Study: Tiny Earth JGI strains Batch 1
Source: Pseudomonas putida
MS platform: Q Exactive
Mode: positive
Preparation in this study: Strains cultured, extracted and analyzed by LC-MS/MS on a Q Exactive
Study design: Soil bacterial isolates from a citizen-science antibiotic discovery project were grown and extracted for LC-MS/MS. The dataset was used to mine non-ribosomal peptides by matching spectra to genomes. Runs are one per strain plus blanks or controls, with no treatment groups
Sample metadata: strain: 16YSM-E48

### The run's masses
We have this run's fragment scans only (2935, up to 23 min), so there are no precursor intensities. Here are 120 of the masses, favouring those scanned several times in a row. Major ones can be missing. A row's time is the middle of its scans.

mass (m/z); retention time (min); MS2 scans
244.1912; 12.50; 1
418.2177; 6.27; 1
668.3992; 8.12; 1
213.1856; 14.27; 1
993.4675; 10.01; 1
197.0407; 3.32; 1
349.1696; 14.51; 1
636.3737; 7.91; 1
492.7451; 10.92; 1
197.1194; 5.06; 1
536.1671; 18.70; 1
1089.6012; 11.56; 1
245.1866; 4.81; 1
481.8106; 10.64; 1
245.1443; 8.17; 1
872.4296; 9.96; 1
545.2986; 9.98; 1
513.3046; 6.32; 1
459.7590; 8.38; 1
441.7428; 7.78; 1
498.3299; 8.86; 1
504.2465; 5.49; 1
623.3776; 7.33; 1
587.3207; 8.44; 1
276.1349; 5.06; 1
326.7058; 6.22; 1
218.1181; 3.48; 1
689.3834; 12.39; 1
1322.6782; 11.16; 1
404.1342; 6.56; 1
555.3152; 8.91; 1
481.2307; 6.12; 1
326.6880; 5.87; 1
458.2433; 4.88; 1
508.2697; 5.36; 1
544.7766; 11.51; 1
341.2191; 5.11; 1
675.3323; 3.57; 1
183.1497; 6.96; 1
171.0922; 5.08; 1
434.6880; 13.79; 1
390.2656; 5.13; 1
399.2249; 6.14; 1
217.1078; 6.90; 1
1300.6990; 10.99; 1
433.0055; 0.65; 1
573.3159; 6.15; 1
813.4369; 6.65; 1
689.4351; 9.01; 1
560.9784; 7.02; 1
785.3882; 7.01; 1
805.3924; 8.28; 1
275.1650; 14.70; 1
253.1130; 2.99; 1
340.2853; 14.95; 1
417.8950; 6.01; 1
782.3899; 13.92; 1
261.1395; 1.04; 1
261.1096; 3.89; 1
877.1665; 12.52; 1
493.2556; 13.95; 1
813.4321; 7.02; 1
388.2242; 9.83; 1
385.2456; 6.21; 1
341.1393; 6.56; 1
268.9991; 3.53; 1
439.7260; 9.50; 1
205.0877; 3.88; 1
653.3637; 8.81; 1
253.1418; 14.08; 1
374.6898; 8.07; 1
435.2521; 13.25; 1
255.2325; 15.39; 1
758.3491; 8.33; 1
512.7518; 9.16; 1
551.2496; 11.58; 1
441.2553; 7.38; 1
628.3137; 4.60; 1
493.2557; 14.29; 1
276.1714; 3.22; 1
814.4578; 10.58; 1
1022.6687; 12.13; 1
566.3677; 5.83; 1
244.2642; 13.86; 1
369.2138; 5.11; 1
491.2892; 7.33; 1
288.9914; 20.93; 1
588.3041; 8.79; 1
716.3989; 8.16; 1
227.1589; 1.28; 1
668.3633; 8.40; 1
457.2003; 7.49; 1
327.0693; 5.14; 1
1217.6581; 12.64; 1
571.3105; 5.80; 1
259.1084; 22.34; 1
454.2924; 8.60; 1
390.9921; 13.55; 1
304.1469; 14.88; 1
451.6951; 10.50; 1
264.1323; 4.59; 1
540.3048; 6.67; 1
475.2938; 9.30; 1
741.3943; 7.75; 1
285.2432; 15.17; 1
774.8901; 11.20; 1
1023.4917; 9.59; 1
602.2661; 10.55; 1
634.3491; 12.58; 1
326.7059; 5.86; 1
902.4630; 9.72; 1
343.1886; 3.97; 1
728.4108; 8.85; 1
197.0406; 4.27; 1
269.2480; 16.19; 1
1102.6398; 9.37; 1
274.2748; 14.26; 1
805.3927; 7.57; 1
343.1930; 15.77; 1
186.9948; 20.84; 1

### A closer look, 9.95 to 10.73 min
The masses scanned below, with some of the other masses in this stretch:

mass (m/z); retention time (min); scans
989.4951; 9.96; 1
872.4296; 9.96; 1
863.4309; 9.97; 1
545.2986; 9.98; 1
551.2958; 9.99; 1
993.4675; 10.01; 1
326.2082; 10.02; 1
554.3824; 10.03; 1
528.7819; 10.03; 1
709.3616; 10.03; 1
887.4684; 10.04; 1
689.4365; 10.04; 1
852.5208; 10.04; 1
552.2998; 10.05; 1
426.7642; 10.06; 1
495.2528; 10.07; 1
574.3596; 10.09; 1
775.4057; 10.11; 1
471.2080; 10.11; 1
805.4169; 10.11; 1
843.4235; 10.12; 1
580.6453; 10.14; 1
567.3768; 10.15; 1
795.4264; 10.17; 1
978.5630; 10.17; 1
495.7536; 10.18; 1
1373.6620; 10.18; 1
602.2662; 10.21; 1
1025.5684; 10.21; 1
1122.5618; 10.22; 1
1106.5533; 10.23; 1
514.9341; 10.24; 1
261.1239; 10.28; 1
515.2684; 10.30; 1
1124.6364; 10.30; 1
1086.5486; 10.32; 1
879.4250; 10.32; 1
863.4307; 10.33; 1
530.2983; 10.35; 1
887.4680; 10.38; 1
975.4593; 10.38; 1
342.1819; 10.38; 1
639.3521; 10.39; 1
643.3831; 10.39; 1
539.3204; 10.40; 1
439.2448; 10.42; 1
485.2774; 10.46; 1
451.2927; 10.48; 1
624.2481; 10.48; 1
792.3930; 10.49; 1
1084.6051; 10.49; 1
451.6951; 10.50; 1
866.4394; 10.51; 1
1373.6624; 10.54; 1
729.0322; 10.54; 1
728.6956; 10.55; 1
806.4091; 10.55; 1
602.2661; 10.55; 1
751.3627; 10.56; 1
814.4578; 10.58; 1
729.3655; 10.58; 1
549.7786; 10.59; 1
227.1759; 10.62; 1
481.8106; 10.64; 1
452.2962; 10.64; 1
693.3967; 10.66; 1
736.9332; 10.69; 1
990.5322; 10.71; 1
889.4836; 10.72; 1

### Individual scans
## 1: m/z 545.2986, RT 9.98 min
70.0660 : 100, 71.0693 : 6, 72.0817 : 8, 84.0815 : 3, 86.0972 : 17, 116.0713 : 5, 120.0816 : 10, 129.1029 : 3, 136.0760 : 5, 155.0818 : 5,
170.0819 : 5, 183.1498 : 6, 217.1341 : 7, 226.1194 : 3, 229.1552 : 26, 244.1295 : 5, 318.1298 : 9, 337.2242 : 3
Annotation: Ion formula probably C28H41N4O7+.
Fragment ions: 318.1298 C12H20N3O7+ | 244.1295 C10H18N3O4+ | 229.1552 C11H21N2O3+ | 217.1341 C13H17N2O+ | 183.1498 C10H19N2O+ | 170.0819 C8H12NO3+ | 155.0818 C7H11N2O2+ | 136.0760 C8H10NO+ | 120.0816 C8H10N+ | 116.0713 C5H10NO2+ | 86.0972 C5H12N+ | 72.0817 C4H10N+ | 70.0660 C4H8N+

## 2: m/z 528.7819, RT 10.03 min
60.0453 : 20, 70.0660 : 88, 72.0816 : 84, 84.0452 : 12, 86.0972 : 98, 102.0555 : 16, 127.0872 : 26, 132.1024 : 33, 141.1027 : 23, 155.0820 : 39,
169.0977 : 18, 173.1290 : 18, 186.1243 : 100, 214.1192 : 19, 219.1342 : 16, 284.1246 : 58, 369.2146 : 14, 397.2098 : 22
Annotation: Fragments with one fitting formula: 173.1290 C8H17N2O2+, 169.0977 C8H13N2O2+, 155.0820 C7H11N2O2+, 141.1027 C7H13N2O+, 132.1024 C6H14NO2+, 127.0872 C6H11N2O+, 102.0555 C4H8NO2+, 86.0972 C5H12N+, 84.0452 C4H6NO+. Possible markers: 86.0972 (leucine or isoleucine immonium). No confident formula. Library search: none.

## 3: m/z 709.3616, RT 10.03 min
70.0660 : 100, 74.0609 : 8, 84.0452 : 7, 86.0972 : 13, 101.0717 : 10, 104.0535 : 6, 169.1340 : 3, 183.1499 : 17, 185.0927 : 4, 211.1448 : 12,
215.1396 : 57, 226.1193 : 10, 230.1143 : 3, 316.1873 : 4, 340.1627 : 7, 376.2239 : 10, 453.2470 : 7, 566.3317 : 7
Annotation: Ion formula probably C33H53N6O9S+. Another ion of the same compound would help confirm this.
Fragment ions: 376.2239 C20H30N3O4+ | 340.1627 C14H22N5O5+ | 316.1873 C14H26N3O5+ | 226.1193 C10H16N3O3+ | 215.1396 C10H19N2O3+ | 211.1448 C11H19N2O2+ | 183.1499 C10H19N2O+ | 104.0535 C4H10NS+ | 101.0717 C4H9N2O+ | 86.0972 C5H12N+ | 84.0452 C4H6NO+ | 74.0609 C3H8NO+ | 70.0660 C4H8N+

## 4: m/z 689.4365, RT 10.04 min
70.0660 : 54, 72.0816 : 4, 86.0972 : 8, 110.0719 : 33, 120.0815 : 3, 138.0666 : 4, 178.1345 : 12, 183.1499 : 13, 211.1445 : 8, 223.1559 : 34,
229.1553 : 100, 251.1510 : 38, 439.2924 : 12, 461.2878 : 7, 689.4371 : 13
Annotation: [M+H]+ of C34H56N8O7; a weak lead is CC(C)CC(NC(=O)C1CCCN1C(=O)C(CC(C)C)NC(=O)C1CCCN1C(=O)C(CC(C)C)NC(=O)C(N)Cc1cnc[nH]1)C(=O)O or something close to it.
Fragment ions: 689.4371 C34H57N8O7+ precursor | 461.2878 C23H37N6O4+ | 439.2924 C22H39N4O5+ | 251.1510 C12H19N4O2+ | 229.1553 C11H21N2O3+ | 223.1559 C11H19N4O+ | 211.1445 C11H19N2O2+ | 183.1499 C10H19N2O+ | 178.1345 C10H16N3+ | 138.0666 C6H8N3O+ | 110.0719 C5H8N3+ | 86.0972 C5H12N+ | 72.0816 C4H10N+ | 70.0660 C4H8N+
Candidates for C34H56N8O7 [M+H]+, with the chance of each: CC(C)CC(NC(=O)C1CCCN1C(=O)C(CC(C)C)NC(=O)C1CCCN1C(=O)C(CC(C)C)NC(=O)C(N)Cc1cnc[nH]1)C(=O)O: 0.31 | CC(C)CC(N)C(=O)NC(Cc1cnc[nH]1)C(=O)NC(CC(C)C)C(=O)N1CCCC1C(=O)NC(CC(C)C)C(=O)N1CCCC1C(=O)O: 0.04 | not listed: 0.65

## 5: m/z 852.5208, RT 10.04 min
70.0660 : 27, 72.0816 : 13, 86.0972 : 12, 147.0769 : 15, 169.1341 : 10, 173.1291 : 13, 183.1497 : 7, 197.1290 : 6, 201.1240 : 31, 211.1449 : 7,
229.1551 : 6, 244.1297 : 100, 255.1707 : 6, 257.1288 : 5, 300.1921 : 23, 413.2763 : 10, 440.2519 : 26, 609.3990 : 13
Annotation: Fragments with one fitting formula: 173.1291 C8H17N2O2+, 169.1341 C9H17N2O+, 147.0769 C5H11N2O3+, 86.0972 C5H12N+. No confident formula. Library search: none.

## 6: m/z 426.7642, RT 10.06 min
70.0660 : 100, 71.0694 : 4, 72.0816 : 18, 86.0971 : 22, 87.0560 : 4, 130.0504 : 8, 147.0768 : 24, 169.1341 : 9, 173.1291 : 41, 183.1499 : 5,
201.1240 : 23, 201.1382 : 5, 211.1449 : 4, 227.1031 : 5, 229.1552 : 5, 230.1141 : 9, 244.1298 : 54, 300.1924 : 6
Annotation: Fragments with one fitting formula: 173.1291 C8H17N2O2+, 169.1341 C9H17N2O+, 147.0768 C5H11N2O3+, 130.0504 C5H8NO3+, 86.0971 C5H12N+. Possible markers: 86.0971 (leucine or isoleucine immonium). No confident formula. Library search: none.

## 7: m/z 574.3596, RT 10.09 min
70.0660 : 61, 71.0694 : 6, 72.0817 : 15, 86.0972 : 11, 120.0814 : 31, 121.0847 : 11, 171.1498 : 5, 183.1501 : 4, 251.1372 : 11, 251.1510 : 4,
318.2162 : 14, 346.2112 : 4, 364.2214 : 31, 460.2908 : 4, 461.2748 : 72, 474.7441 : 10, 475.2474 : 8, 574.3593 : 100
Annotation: C28H49N5NaO6+; most likely C28H49N5O6 as [M+Na]+. No structure assigned. Another ion of the same compound would help confirm this.
Fragment ions: 574.3593 C28H49N5NaO6+ precursor | 461.2748 C22H38N4NaO5+ | 460.2908 C22H39N5NaO4+ | 346.2112 C17H29N3NaO3+ | 318.2162 C16H29N3NaO2+ | 251.1510 C12H19N4O2+ | 251.1372 C11H20N2NaO3+ | 183.1501 C10H19N2O+ | 171.1498 C9H19N2O+ | 120.0814 C8H10N+ | 86.0972 C5H12N+ | 72.0817 C4H10N+ | 70.0660 C4H8N+

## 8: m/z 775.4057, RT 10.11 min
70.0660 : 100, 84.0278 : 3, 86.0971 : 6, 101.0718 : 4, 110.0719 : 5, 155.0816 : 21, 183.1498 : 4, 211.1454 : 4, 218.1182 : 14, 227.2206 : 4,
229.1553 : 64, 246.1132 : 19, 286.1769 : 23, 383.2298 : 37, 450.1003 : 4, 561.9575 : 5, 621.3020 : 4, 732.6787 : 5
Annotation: Fragments with one fitting formula: 155.0816 C7H11N2O2+, 110.0719 C5H8N3+, 86.0971 C5H12N+. No confident formula. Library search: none.

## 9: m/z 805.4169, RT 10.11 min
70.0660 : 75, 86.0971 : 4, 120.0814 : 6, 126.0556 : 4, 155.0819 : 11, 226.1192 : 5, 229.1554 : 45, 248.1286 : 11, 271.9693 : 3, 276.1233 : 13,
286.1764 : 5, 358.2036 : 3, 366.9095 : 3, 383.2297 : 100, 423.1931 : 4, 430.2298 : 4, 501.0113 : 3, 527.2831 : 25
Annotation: Fragments with one fitting formula: 155.0819 C7H11N2O2+, 120.0814 C8H10N+. No confident formula. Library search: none.

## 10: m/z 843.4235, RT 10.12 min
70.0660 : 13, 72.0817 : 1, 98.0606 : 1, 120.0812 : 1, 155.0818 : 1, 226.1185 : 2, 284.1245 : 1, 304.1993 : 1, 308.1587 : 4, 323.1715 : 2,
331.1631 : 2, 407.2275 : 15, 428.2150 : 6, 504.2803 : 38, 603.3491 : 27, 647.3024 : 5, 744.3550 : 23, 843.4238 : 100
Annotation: Ion formula probably C38H60N8NaO12+.
Fragment ions: 843.4238 C38H60N8NaO12+ precursor | 744.3550 C33H51N7NaO11+ (loss of C5H9NO) | 308.1587 C13H23N3NaO4+ | 70.0660 C4H8N+
Candidates for C38H60N8O12 [M+Na]+, with the chance of each: CC(C)CC(NC(=O)C(NC(=O)C1CCCN1C(=O)C(CCC(=O)O)NC(=O)C1CCC(=O)N1)C(C)C)C(=O)NCC(=O)N1CCCC1C(=O)NC(C(=O)O)C(C)C (in silico): 0.10 | not listed: 0.90

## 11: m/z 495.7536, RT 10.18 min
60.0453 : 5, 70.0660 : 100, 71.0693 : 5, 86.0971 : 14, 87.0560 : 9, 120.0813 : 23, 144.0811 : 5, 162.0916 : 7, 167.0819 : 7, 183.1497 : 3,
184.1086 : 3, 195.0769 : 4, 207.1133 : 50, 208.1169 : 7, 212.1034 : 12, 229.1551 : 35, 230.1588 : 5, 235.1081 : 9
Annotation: Fragments with one fitting formula: 167.0819 C8H11N2O2+, 162.0916 C10H12NO+, 120.0813 C8H10N+, 87.0560 C3H7N2O+, 86.0971 C5H12N+. Possible markers: 120.0813 (phenylalanine immonium). No confident formula. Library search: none.

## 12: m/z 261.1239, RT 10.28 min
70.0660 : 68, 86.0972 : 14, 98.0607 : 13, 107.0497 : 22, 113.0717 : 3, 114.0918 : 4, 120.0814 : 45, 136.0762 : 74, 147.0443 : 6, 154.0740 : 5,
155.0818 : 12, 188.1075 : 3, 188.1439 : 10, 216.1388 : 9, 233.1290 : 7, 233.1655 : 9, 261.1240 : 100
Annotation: [M+H]+ of C14H16N2O3; a weak lead is cyclo(tyrosyl-prolyl), O=C1NC(Cc2ccc(O)cc2)C(=O)N2CCCC12 or something close to it. Likely class: Carboxylic acids and derivatives.
Fragment ions: 261.1240 C14H17N2O3+ precursor | 233.1290 C13H17N2O2+ (loss of CO) | 188.1075 C12H14NO+ (loss of C2H3NO2) | 155.0818 C7H11N2O2+ | 147.0443 C9H7O2+ | 136.0762 C8H10NO+ | 120.0814 C8H10N+ | 114.0918 C6H12NO+ | 107.0497 C7H7O+ | 98.0607 C5H8NO+ | 86.0972 C5H12N+ | 70.0660 C4H8N+

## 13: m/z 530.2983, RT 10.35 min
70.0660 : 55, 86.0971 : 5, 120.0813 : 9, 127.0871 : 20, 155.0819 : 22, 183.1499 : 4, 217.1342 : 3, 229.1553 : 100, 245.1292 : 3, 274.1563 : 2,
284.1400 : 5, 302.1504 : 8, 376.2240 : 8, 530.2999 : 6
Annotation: C27H40N5O6+; most likely C27H39N5O6 as [M+H]+. No structure assigned. Likely class: Polypeptides.
Fragment ions: 530.2999 C27H40N5O6+ precursor | 376.2240 C20H30N3O4+ | 302.1504 C16H20N3O3+ | 284.1400 C16H18N3O2+ | 229.1553 C11H21N2O3+ | 155.0819 C7H11N2O2+ | 127.0871 C6H11N2O+ | 120.0813 C8H10N+ | 86.0971 C5H12N+ | 70.0660 C4H8N+
Candidates for C27H39N5O6 [M+H]+, with the chance of each: CCC(C)C(NC(=O)C1CCCN1C(=O)C(Cc1ccccc1)NC(=O)C1CCCN1C(=O)CN)C(=O)O: 0.49 | CC(C)CC(NC(=O)C1CCCN1C(=O)C(Cc1ccccc1)NC(=O)C1CCCN1C(=O)CN)C(=O)O: 0.21 | not listed: 0.30

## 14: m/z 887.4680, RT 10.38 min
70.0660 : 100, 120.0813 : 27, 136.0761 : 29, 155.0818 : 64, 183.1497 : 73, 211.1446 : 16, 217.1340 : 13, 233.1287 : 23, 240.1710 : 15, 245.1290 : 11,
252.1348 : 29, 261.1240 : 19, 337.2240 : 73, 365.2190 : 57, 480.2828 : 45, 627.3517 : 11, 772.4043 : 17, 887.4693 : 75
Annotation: C46H63N8O10+; most likely C46H62N8O10 as [M+H]+. No structure assigned. Likely class: Carboxylic acids and derivatives.
Fragment ions: 887.4693 C46H63N8O10+ precursor | 772.4043 C41H54N7O8+ | 627.3517 C32H47N6O7+ | 261.1240 C14H17N2O3+ | 252.1348 C12H18N3O3+ | 245.1290 C14H17N2O2+ | 240.1710 C12H22N3O2+ | 233.1287 C13H17N2O2+ | 217.1340 C13H17N2O+ | 211.1446 C11H19N2O2+ | 183.1497 C10H19N2O+ | 155.0818 C7H11N2O2+ | 136.0761 C8H10NO+ | 120.0813 C8H10N+ | 70.0660 C4H8N+
Candidates for C46H62N8O10 [M+H]+, with the chance of each: CCC(C)C(NC(=O)C1CCCN1C(=O)CNC(=O)C1CCCN1C(=O)C(Cc1ccccc1)NC(=O)C1CCCN1C(=O)C(N)Cc1ccc(O)cc1)C(=O)N1CCCC1C(=O)O: 0.49 | CC(C)CC(NC(=O)C1CCCN1C(=O)CNC(=O)C1CCCN1C(=O)C(Cc1ccccc1)NC(=O)C1CCCN1C(=O)C(N)Cc1ccc(O)cc1)C(=O)N1CCCC1C(=O)O (in silico): 0.04 | not listed: 0.47

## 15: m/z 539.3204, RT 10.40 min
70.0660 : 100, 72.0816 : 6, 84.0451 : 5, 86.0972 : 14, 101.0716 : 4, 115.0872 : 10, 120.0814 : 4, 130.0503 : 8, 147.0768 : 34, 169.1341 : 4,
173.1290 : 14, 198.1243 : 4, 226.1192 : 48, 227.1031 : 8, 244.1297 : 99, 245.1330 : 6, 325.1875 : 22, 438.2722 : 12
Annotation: Ion formula probably C25H43N6O7+.
Fragment ions: 438.2722 C21H36N5O5+ | 325.1875 C15H25N4O4+ | 244.1297 C10H18N3O4+ | 227.1031 C10H15N2O4+ | 226.1192 C10H16N3O3+ | 173.1290 C8H17N2O2+ | 147.0768 C5H11N2O3+ | 130.0503 C5H8NO3+ | 115.0872 C5H11N2O+ | 101.0716 C4H9N2O+ | 86.0972 C5H12N+ | 84.0451 C4H6NO+ | 72.0816 C4H10N+ | 70.0660 C4H8N+

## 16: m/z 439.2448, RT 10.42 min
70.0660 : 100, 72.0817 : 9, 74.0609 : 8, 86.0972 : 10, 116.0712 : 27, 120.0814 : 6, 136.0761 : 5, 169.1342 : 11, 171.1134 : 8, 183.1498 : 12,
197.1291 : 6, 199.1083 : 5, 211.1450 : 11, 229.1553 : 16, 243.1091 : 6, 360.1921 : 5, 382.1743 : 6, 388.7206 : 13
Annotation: Fragments with one fitting formula: 171.1134 C8H15N2O2+, 169.1342 C9H17N2O+, 136.0761 C8H10NO+, 120.0814 C8H10N+, 116.0712 C5H10NO2+, 86.0972 C5H12N+. No confident formula. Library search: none.

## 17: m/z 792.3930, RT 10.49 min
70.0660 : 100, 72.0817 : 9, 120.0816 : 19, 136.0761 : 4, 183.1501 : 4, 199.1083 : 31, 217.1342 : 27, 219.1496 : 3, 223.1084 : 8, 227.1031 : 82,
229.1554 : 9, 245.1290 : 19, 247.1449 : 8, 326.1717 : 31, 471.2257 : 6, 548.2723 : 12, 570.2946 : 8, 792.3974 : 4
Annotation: C40H54N7O10+; most likely C40H53N7O10 as [M+H]+. No structure assigned. Likely class: Polypeptides.
Fragment ions: 792.3974 C40H54N7O10+ precursor | 570.2946 C29H40N5O7+ | 548.2723 C26H38N5O8+ | 326.1717 C15H24N3O5+ | 247.1449 C14H19N2O2+ | 245.1290 C14H17N2O2+ | 229.1554 C11H21N2O3+ | 227.1031 C10H15N2O4+ | 223.1084 C11H15N2O3+ | 217.1342 C13H17N2O+ | 199.1083 C9H15N2O3+ | 120.0816 C8H10N+ | 72.0817 C4H10N+ | 70.0660 C4H8N+
Candidates for C40H53N7O10 [M+H]+, with the chance of each: CC(C)C(NC(=O)C(CCC(=O)O)NC(=O)C1CCCN1C(=O)C(Cc1ccccc1)NC(=O)C1CCCN1)C(=O)NC(Cc1ccccc1)C(=O)NCC(=O)O (in silico): 0.13 | not listed: 0.87

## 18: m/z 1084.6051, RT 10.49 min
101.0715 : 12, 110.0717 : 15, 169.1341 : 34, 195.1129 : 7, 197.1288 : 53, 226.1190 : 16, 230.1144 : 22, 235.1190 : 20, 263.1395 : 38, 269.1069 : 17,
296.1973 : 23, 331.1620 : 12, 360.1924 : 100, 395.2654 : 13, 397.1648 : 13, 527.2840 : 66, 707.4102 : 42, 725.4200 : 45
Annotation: C52H82N11O14+; most likely C52H81N11O14 as [M+H]+. No structure assigned. Likely class: Carboxylic acids and derivatives.
Fragment ions: 395.2654 C19H39O8+ | 360.1924 C19H26N3O4+ | 296.1973 C15H26N3O3+ | 263.1395 C14H19N2O3+ | 230.1144 C9H16N3O4+ | 226.1190 C10H16N3O3+ | 197.1288 C10H17N2O2+ | 195.1129 C10H15N2O2+ | 169.1341 C9H17N2O+ | 110.0717 C5H8N3+ | 101.0715 C4H9N2O+
Candidates for C52H81N11O14 [M+H]+, with the chance of each: CC(C)C(NC(=O)C(NC(=O)C1CCCN1C(=O)C(NC(=O)C(CCC(N)=O)NC(=O)C(N)C(C)O)C(C)O)C(C)C)C(=O)NC(C(=O)N1CCCC1C(=O)N1CCCC1C(=O)NC(Cc1ccccc1)C(=O)O)C(C)C: 0.35 | not listed: 0.65

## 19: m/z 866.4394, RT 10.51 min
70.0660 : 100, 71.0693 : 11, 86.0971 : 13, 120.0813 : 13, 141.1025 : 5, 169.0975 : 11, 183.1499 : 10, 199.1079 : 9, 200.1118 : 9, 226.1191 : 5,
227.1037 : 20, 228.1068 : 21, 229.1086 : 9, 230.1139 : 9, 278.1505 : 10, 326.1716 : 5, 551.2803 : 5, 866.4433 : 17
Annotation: Fragments with one fitting formula: 169.0975 C8H13N2O2+, 120.0813 C8H10N+, 86.0971 C5H12N+. No confident formula. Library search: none.

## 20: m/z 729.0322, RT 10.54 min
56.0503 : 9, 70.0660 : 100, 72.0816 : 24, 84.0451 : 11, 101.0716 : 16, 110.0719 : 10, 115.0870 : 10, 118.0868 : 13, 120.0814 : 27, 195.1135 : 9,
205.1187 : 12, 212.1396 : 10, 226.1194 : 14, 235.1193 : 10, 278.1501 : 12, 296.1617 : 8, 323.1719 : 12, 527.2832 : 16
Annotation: Fragments with one fitting formula: 120.0814 C8H10N+, 118.0868 C5H12NO2+, 115.0870 C5H11N2O+, 110.0719 C5H8N3+, 101.0716 C4H9N2O+, 84.0451 C4H6NO+. Possible markers: 120.0814 (phenylalanine immonium). No confident formula. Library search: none.

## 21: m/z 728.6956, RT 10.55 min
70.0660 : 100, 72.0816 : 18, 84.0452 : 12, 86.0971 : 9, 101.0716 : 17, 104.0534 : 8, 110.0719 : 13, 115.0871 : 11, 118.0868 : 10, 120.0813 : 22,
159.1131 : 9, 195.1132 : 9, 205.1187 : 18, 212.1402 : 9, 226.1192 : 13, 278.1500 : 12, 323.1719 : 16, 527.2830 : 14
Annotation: Fragments with one fitting formula: 159.1131 C7H15N2O2+, 120.0813 C8H10N+, 118.0868 C5H12NO2+, 115.0871 C5H11N2O+, 110.0719 C5H8N3+, 101.0716 C4H9N2O+, 86.0971 C5H12N+, 84.0452 C4H6NO+. Possible markers: 120.0813 (phenylalanine immonium). No confident formula. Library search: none.

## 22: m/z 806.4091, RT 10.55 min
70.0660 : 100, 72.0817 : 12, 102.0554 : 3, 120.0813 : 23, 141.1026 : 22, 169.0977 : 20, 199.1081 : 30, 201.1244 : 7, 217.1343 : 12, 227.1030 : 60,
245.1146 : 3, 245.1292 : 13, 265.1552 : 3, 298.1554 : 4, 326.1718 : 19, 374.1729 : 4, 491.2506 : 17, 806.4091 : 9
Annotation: [M+H]+ of C41H55N7O10; a weak lead is CC(N)C(=O)N1CCCC1C(=O)NC(Cc1ccccc1)C(=O)N1CCCC1C(=O)NC(CCC(=O)O)C(=O)NC(C(=O)NC(Cc1ccccc1)C(=O)O)C(C)C or something close to it. Likely class: Carboxylic acids and derivatives.
Fragment ions: 806.4091 C41H56N7O10+ precursor | 326.1718 C15H24N3O5+ | 245.1292 C14H17N2O2+ | 227.1030 C10H15N2O4+ | 217.1343 C13H17N2O+ | 201.1244 C9H17N2O3+ | 199.1081 C9H15N2O3+ | 169.0977 C8H13N2O2+ | 141.1026 C7H13N2O+ | 120.0813 C8H10N+ | 72.0817 C4H10N+ | 70.0660 C4H8N+

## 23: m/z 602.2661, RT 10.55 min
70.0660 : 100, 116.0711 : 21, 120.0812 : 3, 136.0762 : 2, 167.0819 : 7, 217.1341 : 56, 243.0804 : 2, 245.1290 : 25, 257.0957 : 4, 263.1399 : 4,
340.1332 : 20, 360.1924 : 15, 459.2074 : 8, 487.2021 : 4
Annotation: C29H40N5O7S+; most likely C29H39N5O7S as [M+H]+. No structure assigned. Likely class: Polypeptides.
Fragment ions: 459.2074 C23H31N4O4S+ | 340.1332 C15H22N3O4S+ | 263.1399 C14H19N2O3+ | 245.1290 C14H17N2O2+ | 217.1341 C13H17N2O+ | 167.0819 C8H11N2O2+ | 116.0711 C5H10NO2+ | 70.0660 C4H8N+
Candidates for C29H39N5O7S [M+H]+, with the chance of each: CSCCC(NC(=O)C1CCC(=O)N1)C(=O)N1CCCC1C(=O)NC(Cc1ccccc1)C(=O)N1CCCC1C(=O)O (in silico): 0.21 | not listed: 0.79

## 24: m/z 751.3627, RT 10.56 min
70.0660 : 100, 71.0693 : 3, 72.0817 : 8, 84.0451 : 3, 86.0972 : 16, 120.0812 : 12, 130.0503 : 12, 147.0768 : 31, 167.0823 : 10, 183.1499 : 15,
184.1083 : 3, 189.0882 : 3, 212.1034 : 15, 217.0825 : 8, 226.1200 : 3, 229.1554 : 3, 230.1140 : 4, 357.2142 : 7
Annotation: Fragments with one fitting formula: 167.0823 C8H11N2O2+, 147.0768 C5H11N2O3+, 130.0503 C5H8NO3+, 120.0812 C8H10N+, 86.0972 C5H12N+. Possible markers: 86.0972 (leucine or isoleucine immonium). No confident formula. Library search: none.

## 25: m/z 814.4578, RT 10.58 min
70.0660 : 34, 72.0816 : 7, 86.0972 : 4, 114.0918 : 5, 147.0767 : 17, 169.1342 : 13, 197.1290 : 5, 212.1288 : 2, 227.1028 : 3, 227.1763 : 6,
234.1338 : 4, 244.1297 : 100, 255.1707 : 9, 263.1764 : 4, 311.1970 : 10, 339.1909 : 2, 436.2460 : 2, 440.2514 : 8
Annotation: Ion formula probably C37H64N7O13+.
Fragment ions: 311.1970 C16H27N2O4+ | 255.1707 C13H23N2O3+ | 244.1297 C10H18N3O4+ | 234.1338 C10H20NO5+ | 227.1763 C12H23N2O2+ | 197.1290 C10H17N2O2+ | 169.1342 C9H17N2O+ | 147.0767 C5H11N2O3+ | 114.0918 C6H12NO+ | 86.0972 C5H12N+ | 72.0816 C4H10N+ | 70.0660 C4H8N+

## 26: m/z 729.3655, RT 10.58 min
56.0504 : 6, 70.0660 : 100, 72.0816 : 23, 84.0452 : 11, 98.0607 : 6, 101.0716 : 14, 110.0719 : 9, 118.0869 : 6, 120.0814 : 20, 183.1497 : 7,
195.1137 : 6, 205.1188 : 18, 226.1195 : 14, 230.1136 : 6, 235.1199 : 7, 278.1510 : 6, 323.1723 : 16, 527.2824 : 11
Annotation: Fragments with one fitting formula: 120.0814 C8H10N+, 118.0869 C5H12NO2+, 110.0719 C5H8N3+, 101.0716 C4H9N2O+, 98.0607 C5H8NO+, 84.0452 C4H6NO+. Possible markers: 120.0814 (phenylalanine immonium). No confident formula. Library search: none.

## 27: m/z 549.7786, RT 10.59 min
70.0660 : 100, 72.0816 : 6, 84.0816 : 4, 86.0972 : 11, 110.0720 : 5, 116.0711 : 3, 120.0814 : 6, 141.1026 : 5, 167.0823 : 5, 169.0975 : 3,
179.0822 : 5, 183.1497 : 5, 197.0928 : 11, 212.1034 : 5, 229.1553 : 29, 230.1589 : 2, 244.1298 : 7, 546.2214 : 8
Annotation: Fragments with one fitting formula: 120.0814 C8H10N+, 86.0972 C5H12N+. No confident formula. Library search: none.

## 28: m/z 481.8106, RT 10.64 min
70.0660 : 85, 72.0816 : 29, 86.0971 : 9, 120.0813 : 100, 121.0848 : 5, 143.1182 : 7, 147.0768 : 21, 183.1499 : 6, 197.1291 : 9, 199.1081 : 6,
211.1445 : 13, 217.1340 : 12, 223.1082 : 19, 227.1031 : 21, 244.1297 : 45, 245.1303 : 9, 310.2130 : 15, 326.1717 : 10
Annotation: Fragments with one fitting formula: 147.0768 C5H11N2O3+, 143.1182 C7H15N2O+, 120.0813 C8H10N+, 86.0971 C5H12N+. Possible markers: 120.0813 (phenylalanine immonium). No confident formula. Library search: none.

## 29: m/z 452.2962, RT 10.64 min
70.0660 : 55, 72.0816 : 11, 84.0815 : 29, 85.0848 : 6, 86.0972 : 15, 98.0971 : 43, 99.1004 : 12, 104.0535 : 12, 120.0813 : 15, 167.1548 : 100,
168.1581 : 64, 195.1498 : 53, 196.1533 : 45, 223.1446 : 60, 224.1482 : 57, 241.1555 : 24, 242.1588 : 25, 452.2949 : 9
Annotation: Fragments with one fitting formula: 167.1548 C10H19N2+, 120.0813 C8H10N+, 98.0971 C6H12N+, 86.0972 C5H12N+, 84.0815 C5H10N+. Possible markers: 84.0815 (lysine or pipecolate immonium). No confident formula. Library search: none.

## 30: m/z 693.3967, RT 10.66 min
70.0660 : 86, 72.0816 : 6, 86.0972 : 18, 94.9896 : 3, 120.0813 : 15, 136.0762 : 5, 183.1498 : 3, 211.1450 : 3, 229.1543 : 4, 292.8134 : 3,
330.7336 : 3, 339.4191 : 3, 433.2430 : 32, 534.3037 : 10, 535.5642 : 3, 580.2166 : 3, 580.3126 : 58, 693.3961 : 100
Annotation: C35H54N6NaO7+; most likely C35H54N6O7 as [M+Na]+. No structure assigned. Likely class: Polypeptides.
Fragment ions: 693.3961 C35H54N6NaO7+ precursor | 580.3126 C29H43N5NaO6+ | 534.3037 C25H43N4NaO7+• | 211.1450 C11H19N2O2+ | 136.0762 C8H10NO+ | 120.0813 C8H10N+ | 86.0972 C5H12N+ | 72.0816 C4H10N+ | 70.0660 C4H8N+

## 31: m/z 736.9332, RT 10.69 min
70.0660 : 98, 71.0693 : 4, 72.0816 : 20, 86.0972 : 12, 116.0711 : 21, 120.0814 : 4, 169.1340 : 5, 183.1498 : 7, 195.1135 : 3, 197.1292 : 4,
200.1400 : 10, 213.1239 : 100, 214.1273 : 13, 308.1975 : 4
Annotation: Fragments with one fitting formula: 116.0711 C5H10NO2+, 86.0972 C5H12N+. No confident formula. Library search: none.

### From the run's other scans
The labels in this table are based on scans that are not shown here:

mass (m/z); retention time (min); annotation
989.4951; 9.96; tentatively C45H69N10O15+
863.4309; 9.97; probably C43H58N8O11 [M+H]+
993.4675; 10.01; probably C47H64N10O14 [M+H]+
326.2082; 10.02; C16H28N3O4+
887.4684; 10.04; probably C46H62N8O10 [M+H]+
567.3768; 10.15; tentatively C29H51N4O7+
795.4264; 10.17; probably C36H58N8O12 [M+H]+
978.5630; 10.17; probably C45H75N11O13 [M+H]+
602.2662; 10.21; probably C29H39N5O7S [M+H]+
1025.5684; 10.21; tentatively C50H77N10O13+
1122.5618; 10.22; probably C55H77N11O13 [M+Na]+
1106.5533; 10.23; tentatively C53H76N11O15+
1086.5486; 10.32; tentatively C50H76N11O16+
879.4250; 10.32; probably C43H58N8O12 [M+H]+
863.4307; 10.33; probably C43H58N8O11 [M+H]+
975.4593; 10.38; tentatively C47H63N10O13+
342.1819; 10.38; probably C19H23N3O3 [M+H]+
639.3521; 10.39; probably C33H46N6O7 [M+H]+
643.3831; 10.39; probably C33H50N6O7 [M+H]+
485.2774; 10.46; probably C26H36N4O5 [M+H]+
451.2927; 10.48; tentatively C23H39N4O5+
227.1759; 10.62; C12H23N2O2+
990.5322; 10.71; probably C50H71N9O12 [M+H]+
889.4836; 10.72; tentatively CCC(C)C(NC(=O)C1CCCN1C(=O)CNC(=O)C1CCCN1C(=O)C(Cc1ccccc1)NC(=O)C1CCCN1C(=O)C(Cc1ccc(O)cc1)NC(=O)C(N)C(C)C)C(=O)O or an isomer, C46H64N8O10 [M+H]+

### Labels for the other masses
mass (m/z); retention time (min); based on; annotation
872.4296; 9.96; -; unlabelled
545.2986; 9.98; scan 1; tentatively C28H41N4O7+
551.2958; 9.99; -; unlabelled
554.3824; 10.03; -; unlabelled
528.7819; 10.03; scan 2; unlabelled
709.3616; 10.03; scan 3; tentatively C33H53N6O9S+
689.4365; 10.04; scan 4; tentatively CC(C)CC(NC(=O)C1CCCN1C(=O)C(CC(C)C)NC(=O)C1CCCN1C(=O)C(CC(C)C)NC(=O)C(N)Cc1cnc[nH]1)C(=O)O or an isomer, C34H56N8O7 [M+H]+
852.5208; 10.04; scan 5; unlabelled
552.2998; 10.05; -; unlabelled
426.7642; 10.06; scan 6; unlabelled
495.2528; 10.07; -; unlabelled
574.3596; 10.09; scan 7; probably C28H49N5O6 [M+Na]+
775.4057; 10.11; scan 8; unlabelled
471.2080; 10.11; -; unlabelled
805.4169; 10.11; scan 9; unlabelled
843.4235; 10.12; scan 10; tentatively C38H60N8NaO12+
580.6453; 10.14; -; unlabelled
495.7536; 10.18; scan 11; unlabelled
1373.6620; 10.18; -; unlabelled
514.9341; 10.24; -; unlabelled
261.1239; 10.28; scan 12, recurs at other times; tentatively cyclo(tyrosyl-prolyl) or an isomer, C14H16N2O3 [M+H]+ (perhaps background, or a peak's tail)
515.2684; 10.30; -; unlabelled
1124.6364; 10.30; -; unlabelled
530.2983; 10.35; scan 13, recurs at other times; probably C27H39N5O6 [M+H]+ (perhaps background, or a peak's tail)
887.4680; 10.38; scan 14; probably C46H62N8O10 [M+H]+
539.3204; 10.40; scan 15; tentatively C25H43N6O7+
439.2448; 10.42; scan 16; unlabelled
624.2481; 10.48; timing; probably [M+Na]+ of the molecule that gives 602.2661 (C29H39N5O7S)
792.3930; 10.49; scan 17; probably C40H53N7O10 [M+H]+
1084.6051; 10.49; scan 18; probably C52H81N11O14 [M+H]+
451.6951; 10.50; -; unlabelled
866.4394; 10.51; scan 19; unlabelled
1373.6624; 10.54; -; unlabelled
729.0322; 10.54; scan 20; unlabelled
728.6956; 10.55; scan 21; unlabelled
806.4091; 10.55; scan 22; tentatively CC(N)C(=O)N1CCCC1C(=O)NC(Cc1ccccc1)C(=O)N1CCCC1C(=O)NC(CCC(=O)O)C(=O)NC(C(=O)NC(Cc1ccccc1)C(=O)O)C(C)C or an isomer, C41H55N7O10 [M+H]+
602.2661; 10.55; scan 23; probably C29H39N5O7S [M+H]+
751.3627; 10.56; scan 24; unlabelled
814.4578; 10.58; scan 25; tentatively C37H64N7O13+
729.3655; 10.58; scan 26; unlabelled
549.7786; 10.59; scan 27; unlabelled
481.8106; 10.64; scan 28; unlabelled
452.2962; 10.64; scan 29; unlabelled
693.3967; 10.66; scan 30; probably C35H54N6O7 [M+Na]+
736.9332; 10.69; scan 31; unlabelled

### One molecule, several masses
- At 10.55 min, 2 masses probably come from one molecule, C29H39N5O7S: 602.2661 [M+H]+ and 624.2481 [M+Na]+.